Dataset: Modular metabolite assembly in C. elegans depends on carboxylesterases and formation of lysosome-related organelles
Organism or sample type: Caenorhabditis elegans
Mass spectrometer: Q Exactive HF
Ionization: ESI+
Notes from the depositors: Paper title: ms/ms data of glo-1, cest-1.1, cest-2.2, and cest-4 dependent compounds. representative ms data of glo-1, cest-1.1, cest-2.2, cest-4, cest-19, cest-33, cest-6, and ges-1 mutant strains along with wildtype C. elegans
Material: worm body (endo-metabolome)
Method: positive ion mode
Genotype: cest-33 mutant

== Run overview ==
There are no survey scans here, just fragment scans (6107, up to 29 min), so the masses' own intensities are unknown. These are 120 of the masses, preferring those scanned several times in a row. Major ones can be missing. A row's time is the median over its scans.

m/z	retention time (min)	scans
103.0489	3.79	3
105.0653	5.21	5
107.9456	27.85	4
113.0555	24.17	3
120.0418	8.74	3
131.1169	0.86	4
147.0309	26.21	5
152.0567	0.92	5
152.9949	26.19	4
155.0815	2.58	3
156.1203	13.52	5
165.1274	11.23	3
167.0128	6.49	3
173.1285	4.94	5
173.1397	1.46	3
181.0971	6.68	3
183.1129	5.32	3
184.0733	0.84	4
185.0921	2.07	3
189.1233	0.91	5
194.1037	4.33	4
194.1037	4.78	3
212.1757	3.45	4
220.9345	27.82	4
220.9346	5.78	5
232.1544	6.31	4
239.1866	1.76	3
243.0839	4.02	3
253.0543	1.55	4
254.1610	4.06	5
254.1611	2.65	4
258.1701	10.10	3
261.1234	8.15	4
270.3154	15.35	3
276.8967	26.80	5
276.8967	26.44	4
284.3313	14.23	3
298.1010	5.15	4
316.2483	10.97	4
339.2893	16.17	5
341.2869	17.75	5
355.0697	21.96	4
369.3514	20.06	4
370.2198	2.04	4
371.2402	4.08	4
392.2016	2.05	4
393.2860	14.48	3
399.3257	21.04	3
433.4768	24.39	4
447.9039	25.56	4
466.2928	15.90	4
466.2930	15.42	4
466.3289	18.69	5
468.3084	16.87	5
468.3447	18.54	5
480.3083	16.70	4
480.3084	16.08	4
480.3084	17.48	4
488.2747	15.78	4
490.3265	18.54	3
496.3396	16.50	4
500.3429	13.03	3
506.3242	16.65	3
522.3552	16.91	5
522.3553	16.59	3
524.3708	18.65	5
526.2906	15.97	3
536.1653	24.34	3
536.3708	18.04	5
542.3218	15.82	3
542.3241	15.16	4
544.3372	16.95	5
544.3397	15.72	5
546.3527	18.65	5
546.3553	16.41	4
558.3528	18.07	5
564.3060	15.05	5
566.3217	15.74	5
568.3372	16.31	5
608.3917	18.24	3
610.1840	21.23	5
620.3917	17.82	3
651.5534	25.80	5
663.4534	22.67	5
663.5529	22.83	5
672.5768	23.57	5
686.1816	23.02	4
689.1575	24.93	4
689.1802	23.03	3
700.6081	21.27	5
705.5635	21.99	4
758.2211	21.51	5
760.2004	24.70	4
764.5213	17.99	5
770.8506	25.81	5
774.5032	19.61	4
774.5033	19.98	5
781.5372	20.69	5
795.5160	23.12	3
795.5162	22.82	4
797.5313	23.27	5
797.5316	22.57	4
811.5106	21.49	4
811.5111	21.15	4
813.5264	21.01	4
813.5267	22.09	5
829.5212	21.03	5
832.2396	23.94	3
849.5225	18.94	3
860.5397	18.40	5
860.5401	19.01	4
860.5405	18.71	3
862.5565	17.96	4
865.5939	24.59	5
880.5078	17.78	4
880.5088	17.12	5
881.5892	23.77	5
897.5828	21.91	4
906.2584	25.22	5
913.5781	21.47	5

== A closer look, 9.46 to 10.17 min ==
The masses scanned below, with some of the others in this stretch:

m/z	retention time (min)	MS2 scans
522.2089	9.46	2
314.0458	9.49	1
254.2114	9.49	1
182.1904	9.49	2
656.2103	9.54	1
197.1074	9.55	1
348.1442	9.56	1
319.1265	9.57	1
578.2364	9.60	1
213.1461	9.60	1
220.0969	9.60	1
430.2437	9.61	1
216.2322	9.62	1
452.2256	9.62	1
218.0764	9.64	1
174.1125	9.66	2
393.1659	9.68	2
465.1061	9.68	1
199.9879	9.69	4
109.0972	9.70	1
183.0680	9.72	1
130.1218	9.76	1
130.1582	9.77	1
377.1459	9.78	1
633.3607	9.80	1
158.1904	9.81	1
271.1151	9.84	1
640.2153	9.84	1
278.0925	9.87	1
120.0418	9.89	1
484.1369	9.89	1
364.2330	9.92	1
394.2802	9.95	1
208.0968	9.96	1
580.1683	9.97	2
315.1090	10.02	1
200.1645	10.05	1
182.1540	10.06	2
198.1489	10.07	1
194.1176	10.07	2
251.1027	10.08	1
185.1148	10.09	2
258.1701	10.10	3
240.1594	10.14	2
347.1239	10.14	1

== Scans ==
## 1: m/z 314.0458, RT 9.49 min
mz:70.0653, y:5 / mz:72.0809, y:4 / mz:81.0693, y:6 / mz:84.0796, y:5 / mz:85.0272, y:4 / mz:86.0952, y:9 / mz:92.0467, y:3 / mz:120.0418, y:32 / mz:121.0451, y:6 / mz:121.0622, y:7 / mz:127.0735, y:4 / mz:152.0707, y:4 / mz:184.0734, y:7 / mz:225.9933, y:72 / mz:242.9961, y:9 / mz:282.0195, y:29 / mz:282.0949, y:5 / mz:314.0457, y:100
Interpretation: Mass differences fit CH4O to 282.0195. By mass alone: 81.0693 C6H9+.

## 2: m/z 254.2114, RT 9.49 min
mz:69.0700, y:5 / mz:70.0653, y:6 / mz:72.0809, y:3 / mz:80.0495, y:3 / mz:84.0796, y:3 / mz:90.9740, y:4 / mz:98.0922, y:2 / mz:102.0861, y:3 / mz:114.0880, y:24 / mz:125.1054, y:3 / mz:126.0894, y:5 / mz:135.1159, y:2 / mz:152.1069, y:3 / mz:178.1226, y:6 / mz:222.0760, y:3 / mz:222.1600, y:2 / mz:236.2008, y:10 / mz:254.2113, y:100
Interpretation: Fragment formulas: 152.1069 C9H14NO+, 84.0796 C5H10N+, 80.0495 C5H6N+, 72.0809 C4H10N+, 70.0653 C4H8N+, 69.0700 C5H9+. Tentative composition C15H28NO2+.

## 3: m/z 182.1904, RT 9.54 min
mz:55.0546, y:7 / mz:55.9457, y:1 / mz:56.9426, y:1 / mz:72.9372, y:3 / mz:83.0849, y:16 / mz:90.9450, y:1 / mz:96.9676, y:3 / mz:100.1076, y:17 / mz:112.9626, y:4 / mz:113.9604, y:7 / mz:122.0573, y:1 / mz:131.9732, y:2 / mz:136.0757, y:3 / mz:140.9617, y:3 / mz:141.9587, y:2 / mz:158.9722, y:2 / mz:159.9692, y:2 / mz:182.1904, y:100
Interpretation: Tentative composition C12H24N+. The call may need more than this one scan.

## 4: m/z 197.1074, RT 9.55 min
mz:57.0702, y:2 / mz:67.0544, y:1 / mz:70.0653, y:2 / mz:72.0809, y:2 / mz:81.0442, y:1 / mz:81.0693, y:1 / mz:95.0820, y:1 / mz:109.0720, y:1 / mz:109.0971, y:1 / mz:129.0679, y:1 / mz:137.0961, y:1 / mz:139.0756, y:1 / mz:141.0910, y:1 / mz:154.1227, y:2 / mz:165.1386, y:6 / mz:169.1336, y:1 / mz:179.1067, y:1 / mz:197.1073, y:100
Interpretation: By mass alone: 81.0693 C6H9+.

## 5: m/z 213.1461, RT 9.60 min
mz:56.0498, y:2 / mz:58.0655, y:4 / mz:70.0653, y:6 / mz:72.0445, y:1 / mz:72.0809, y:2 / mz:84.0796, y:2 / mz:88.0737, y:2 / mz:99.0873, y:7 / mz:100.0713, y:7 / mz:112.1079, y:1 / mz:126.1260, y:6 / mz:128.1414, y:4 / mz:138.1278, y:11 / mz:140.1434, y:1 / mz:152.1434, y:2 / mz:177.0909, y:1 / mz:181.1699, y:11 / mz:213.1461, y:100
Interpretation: Unknown.

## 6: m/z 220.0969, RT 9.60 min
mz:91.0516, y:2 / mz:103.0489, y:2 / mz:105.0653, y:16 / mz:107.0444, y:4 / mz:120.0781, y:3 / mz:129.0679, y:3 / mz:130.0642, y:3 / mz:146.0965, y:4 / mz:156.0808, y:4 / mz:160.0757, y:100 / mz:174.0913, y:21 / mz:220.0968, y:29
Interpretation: Assigned product ions: 174.0913 C11H12NO+, 160.0757 C10H10NO+. Composition C12H14NO3+; not identified further. Class: Indoles and derivatives.

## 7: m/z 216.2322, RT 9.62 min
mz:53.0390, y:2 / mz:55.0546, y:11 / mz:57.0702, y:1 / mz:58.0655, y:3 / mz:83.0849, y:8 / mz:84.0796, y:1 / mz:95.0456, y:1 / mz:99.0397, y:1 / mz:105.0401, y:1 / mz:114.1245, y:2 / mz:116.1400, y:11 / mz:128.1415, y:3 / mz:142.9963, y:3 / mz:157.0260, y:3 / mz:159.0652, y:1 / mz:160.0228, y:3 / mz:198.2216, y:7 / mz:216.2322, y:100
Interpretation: Assigned ions: 83.0849 C6H11+, 55.0546 C4H7+. Likely formula C13H29NO ([M+H]+, ion C13H30NO+).

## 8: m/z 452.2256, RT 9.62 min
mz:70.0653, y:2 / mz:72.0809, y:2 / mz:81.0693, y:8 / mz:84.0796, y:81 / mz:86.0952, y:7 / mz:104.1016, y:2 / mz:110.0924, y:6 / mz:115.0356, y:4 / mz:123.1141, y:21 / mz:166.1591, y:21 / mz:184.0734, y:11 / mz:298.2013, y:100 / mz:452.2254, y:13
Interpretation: Peaks explained: 166.1591 C11H20N+, 84.0796 C5H10N+. Tentative composition C21H35NNaO8+.

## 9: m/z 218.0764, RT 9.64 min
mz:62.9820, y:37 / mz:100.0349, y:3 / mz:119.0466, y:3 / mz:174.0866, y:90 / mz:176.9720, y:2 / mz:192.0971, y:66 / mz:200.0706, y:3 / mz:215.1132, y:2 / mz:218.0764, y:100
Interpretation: Mass differences fit CO2 to 174.0866. By mass alone: 174.0866 C6H12N3O3+.

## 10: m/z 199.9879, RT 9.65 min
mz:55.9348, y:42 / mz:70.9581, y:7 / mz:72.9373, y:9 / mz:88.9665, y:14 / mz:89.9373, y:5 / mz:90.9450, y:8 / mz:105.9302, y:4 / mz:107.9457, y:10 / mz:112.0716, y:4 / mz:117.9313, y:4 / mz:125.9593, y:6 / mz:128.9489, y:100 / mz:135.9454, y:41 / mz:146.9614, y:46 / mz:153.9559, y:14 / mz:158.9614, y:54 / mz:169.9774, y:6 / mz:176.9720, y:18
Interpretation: Likely inorganic or metal-containing ion.

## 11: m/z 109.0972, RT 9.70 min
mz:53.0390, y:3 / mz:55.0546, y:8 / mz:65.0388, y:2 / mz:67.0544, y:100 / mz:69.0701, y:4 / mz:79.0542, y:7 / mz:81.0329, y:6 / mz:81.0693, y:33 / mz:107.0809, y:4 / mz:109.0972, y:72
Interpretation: Unknown.

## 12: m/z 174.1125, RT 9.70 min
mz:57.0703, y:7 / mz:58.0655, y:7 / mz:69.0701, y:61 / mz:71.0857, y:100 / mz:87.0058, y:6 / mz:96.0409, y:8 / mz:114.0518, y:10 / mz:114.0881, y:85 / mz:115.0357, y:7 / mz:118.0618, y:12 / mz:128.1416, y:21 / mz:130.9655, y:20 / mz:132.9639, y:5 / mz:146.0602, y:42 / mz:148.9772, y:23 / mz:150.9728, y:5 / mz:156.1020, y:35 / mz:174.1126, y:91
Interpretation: Fragment formulas: 156.1020 C8H14NO2+, 71.0857 C5H11+, 69.0701 C5H9+. Likely formula C8H15NO3 ([M+H]+, ion C8H16NO3+).

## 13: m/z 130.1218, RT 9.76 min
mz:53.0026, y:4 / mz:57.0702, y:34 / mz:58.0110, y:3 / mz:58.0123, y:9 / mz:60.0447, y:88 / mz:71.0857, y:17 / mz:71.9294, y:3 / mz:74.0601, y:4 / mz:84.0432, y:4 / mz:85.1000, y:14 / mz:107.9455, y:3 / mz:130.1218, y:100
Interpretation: Fragments: 85.1000 C6H13+, 71.0857 C5H11+, 60.0447 C2H6NO+, 57.0702 C4H9+. Likely formula C7H15NO ([M+H]+, ion C7H16NO+).

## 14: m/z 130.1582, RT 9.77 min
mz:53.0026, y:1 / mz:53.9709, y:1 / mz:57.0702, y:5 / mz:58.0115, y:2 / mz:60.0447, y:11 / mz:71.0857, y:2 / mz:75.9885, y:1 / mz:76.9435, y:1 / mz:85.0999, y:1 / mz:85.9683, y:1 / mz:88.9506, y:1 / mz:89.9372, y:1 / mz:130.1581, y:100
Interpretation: Fragment formulas: 85.0999 C6H13+, 71.0857 C5H11+, 57.0702 C4H9+. Composition C8H20N+; not identified further.

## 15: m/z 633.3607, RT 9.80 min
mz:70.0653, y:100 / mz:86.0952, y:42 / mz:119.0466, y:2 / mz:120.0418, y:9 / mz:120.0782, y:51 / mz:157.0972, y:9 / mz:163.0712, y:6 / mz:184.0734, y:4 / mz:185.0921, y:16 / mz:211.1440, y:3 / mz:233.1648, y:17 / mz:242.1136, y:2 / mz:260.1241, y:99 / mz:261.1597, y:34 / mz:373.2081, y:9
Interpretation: Tentative composition C31H49N6O8+. The call may need more than this one scan.

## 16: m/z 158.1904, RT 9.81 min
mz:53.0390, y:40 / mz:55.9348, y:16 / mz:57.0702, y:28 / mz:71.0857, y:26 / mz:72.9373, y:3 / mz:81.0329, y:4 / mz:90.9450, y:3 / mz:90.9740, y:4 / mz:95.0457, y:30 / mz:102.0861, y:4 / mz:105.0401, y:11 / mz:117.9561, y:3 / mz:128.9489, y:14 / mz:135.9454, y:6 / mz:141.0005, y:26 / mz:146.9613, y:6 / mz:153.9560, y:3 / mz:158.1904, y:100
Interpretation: Assigned product ions: 71.0857 C5H11+, 57.0702 C4H9+. Composition C10H24N+; not identified further.

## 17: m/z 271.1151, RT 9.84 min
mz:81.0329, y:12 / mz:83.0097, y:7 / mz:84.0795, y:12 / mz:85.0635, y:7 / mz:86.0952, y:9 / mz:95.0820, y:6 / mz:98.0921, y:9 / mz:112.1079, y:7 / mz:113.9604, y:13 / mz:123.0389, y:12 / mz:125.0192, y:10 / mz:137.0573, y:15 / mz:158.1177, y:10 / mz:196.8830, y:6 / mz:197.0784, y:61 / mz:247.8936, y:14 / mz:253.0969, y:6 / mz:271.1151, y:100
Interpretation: Mass differences fit C6H8O6 to 95.0820. By mass alone: 81.0329 C5H5O+.

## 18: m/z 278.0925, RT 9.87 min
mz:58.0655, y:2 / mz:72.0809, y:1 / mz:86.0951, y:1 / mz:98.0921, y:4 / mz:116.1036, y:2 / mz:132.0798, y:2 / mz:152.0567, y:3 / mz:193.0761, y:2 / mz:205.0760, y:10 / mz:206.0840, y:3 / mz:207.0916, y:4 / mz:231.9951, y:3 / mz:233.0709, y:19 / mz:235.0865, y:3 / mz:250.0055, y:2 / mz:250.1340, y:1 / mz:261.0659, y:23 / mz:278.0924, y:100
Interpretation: Assigned product ions: 207.0916 C14H11N2+, 205.0760 C14H9N2+, 193.0761 C13H9N2+. Tentative composition C16H12N3O2+.

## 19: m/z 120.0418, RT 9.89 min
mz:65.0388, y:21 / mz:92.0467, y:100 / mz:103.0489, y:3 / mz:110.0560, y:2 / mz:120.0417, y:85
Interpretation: Assigned ions: 92.0467 C4H7NNa+, 65.0388 C5H5+. Tentative composition C5H7NNaO+.

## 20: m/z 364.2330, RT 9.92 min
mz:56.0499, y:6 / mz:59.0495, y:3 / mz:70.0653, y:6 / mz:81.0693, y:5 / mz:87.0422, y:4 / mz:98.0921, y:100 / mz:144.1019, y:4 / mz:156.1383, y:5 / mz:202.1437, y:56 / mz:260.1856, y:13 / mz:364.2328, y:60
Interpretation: Peaks explained: 202.1437 C10H20NO3+, 156.1383 C9H18NO+, 144.1019 C7H14NO2+, 81.0693 C6H9+, 70.0653 C4H8N+, 56.0499 C3H6N+. Likely formula C17H33NO7 ([M+H]+, ion C17H34NO7+).

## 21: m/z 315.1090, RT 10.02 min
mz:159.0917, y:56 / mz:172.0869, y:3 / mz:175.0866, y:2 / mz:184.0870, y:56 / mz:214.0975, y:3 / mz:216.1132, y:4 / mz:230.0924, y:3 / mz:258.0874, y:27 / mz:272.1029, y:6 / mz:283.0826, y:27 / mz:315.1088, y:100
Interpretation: Fragment formulas: 172.0869 C10H10N3+, 159.0917 C10H11N2+. Likely formula C15H14N4O4 ([M+H]+, ion C15H15N4O4+). Class: Pteridines and derivatives.

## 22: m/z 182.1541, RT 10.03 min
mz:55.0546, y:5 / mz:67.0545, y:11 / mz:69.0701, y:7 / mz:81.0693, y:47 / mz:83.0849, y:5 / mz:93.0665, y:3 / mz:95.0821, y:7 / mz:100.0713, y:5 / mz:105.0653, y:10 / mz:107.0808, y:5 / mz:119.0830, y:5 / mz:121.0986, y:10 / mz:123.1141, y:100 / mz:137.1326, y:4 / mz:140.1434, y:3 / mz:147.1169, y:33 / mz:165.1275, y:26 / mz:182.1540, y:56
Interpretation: Composition C11H20NO+; not identified further. A better scan would help confirm this.

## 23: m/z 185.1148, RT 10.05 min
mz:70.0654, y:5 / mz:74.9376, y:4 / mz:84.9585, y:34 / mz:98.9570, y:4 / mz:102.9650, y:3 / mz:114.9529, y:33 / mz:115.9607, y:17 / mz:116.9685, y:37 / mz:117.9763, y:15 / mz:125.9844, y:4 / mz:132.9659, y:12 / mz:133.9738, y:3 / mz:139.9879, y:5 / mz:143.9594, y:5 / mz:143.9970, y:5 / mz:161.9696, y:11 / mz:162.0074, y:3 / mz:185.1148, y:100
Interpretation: No annotation.

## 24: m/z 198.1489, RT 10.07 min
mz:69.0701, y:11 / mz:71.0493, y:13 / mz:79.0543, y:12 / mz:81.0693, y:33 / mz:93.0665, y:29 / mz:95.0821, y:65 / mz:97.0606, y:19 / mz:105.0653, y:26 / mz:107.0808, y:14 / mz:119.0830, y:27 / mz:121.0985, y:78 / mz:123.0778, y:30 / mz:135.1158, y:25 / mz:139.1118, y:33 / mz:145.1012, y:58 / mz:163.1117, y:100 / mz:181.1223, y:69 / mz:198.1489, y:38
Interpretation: Assigned product ions: 181.1223 C11H17O2+, 163.1117 C11H15O+, 145.1012 C11H13+, 81.0693 C6H9+. Tentative composition C11H20NO2+.

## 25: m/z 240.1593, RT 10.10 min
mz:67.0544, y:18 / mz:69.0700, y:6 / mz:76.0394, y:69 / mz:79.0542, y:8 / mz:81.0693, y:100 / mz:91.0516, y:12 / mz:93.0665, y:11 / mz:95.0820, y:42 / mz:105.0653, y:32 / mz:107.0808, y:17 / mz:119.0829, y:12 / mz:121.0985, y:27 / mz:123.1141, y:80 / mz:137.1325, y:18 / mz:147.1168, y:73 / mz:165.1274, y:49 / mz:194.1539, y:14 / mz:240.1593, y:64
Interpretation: Assigned product ions: 165.1274 C11H17O+, 147.1168 C11H15+, 137.1325 C10H17+, 81.0693 C6H9+, 76.0394 C2H6NO2+, 67.0544 C5H7+. Composition C13H22NO3+; not identified further. Class: Carboxylic acids and derivatives.

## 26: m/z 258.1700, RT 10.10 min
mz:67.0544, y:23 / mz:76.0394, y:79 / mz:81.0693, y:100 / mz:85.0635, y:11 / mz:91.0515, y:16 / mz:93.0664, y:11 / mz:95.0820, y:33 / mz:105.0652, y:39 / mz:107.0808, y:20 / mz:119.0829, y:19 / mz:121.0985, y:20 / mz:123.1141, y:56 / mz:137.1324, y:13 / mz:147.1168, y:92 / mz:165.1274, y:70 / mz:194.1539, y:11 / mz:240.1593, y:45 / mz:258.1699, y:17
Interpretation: Peaks explained: 165.1274 C11H17O+, 147.1168 C11H15+, 81.0693 C6H9+, 76.0394 C2H6NO2+. Composition C13H24NO4+; not identified further. Class: Carboxylic acids and derivatives.

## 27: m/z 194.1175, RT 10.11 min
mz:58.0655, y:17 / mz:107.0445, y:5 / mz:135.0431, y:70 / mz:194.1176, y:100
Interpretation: Assigned product ions: 135.0431 C8H7O2+, 58.0655 C3H8N+. [M]+ of C11H16NO2; best candidate, uncertain: (4-carboxyphenyl)methyl-trimethylazanium, C[N+](C)(C)Cc1ccc(C(=O)O)cc1.
Chance of each structure for C11H16NO2 [M]+: (4-carboxyphenyl)methyl-trimethylazanium, C[N+](C)(C)Cc1ccc(C(=O)O)cc1 0.58; (3-carboxyphenyl)methyl-trimethylazanium, C[N+](C)(C)Cc1cccc(C(=O)O)c1 0.06; none of these 0.36

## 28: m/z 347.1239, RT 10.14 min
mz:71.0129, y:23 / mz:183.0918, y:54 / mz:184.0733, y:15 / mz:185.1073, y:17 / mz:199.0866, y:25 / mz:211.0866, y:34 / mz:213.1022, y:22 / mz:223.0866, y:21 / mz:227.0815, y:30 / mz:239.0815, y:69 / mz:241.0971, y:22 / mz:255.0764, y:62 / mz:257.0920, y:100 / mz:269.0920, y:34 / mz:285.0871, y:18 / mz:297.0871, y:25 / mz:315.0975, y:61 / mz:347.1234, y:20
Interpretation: Assigned ions: 199.0866 C12H11N2O+, 183.0918 C12H11N2+. Likely formula C17H18N2O6 ([M+H]+, ion C17H19N2O6+).

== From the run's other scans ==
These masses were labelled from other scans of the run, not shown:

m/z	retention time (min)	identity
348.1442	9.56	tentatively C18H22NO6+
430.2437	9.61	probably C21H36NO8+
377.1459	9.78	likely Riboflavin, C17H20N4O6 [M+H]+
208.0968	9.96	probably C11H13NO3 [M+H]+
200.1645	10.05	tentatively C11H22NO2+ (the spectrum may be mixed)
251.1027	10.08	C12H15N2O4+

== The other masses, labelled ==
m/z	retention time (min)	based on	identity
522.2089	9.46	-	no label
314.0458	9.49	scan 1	no label
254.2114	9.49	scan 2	tentatively C15H28NO2+
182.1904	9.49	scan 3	tentatively C12H24N+
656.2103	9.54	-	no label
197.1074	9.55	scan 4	no label
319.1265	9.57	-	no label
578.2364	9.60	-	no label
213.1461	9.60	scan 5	no label
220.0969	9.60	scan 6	C12H14NO3+
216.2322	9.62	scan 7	probably C13H29NO [M+H]+
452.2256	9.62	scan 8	tentatively C21H35NNaO8+
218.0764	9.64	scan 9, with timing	probably [M+2Na-H]+ of the molecule that gives 174.1125 (C8H15NO3)
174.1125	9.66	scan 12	probably C8H15NO3 [M+H]+
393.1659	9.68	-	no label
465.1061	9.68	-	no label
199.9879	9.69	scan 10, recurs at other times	probably an inorganic or metal-containing ion (perhaps background, or a peak's tail)
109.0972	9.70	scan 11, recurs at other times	no label (perhaps background, or a peak's tail)
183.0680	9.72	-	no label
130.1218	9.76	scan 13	probably C7H15NO [M+H]+
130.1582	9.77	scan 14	probably C8H20N+
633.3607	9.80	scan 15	tentatively C31H49N6O8+
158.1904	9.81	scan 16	probably C10H24N+
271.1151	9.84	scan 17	no label
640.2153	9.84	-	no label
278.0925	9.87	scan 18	tentatively C16H12N3O2+
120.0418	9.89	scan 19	tentatively C5H7NNaO+
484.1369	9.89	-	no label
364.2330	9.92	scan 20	probably C17H33NO7 [M+H]+
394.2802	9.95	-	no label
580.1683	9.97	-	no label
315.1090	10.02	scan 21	probably C15H14N4O4 [M+H]+
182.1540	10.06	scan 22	probably C11H20NO+
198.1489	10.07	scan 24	tentatively C11H20NO2+
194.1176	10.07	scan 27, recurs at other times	tentatively (4-carboxyphenyl)methyl-trimethylazanium, C11H16NO2 [M]+, usually a lab contaminant (perhaps background, or a peak's tail)
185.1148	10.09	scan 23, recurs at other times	no label (perhaps background, or a peak's tail)
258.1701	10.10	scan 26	C13H24NO4+
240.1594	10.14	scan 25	C13H22NO3+
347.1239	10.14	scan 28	probably C17H18N2O6 [M+H]+

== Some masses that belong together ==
- At 9.66 min, 2 masses probably come from one molecule, C8H15NO3: 174.1125 [M+H]+ and 218.0764 [M+2Na-H]+.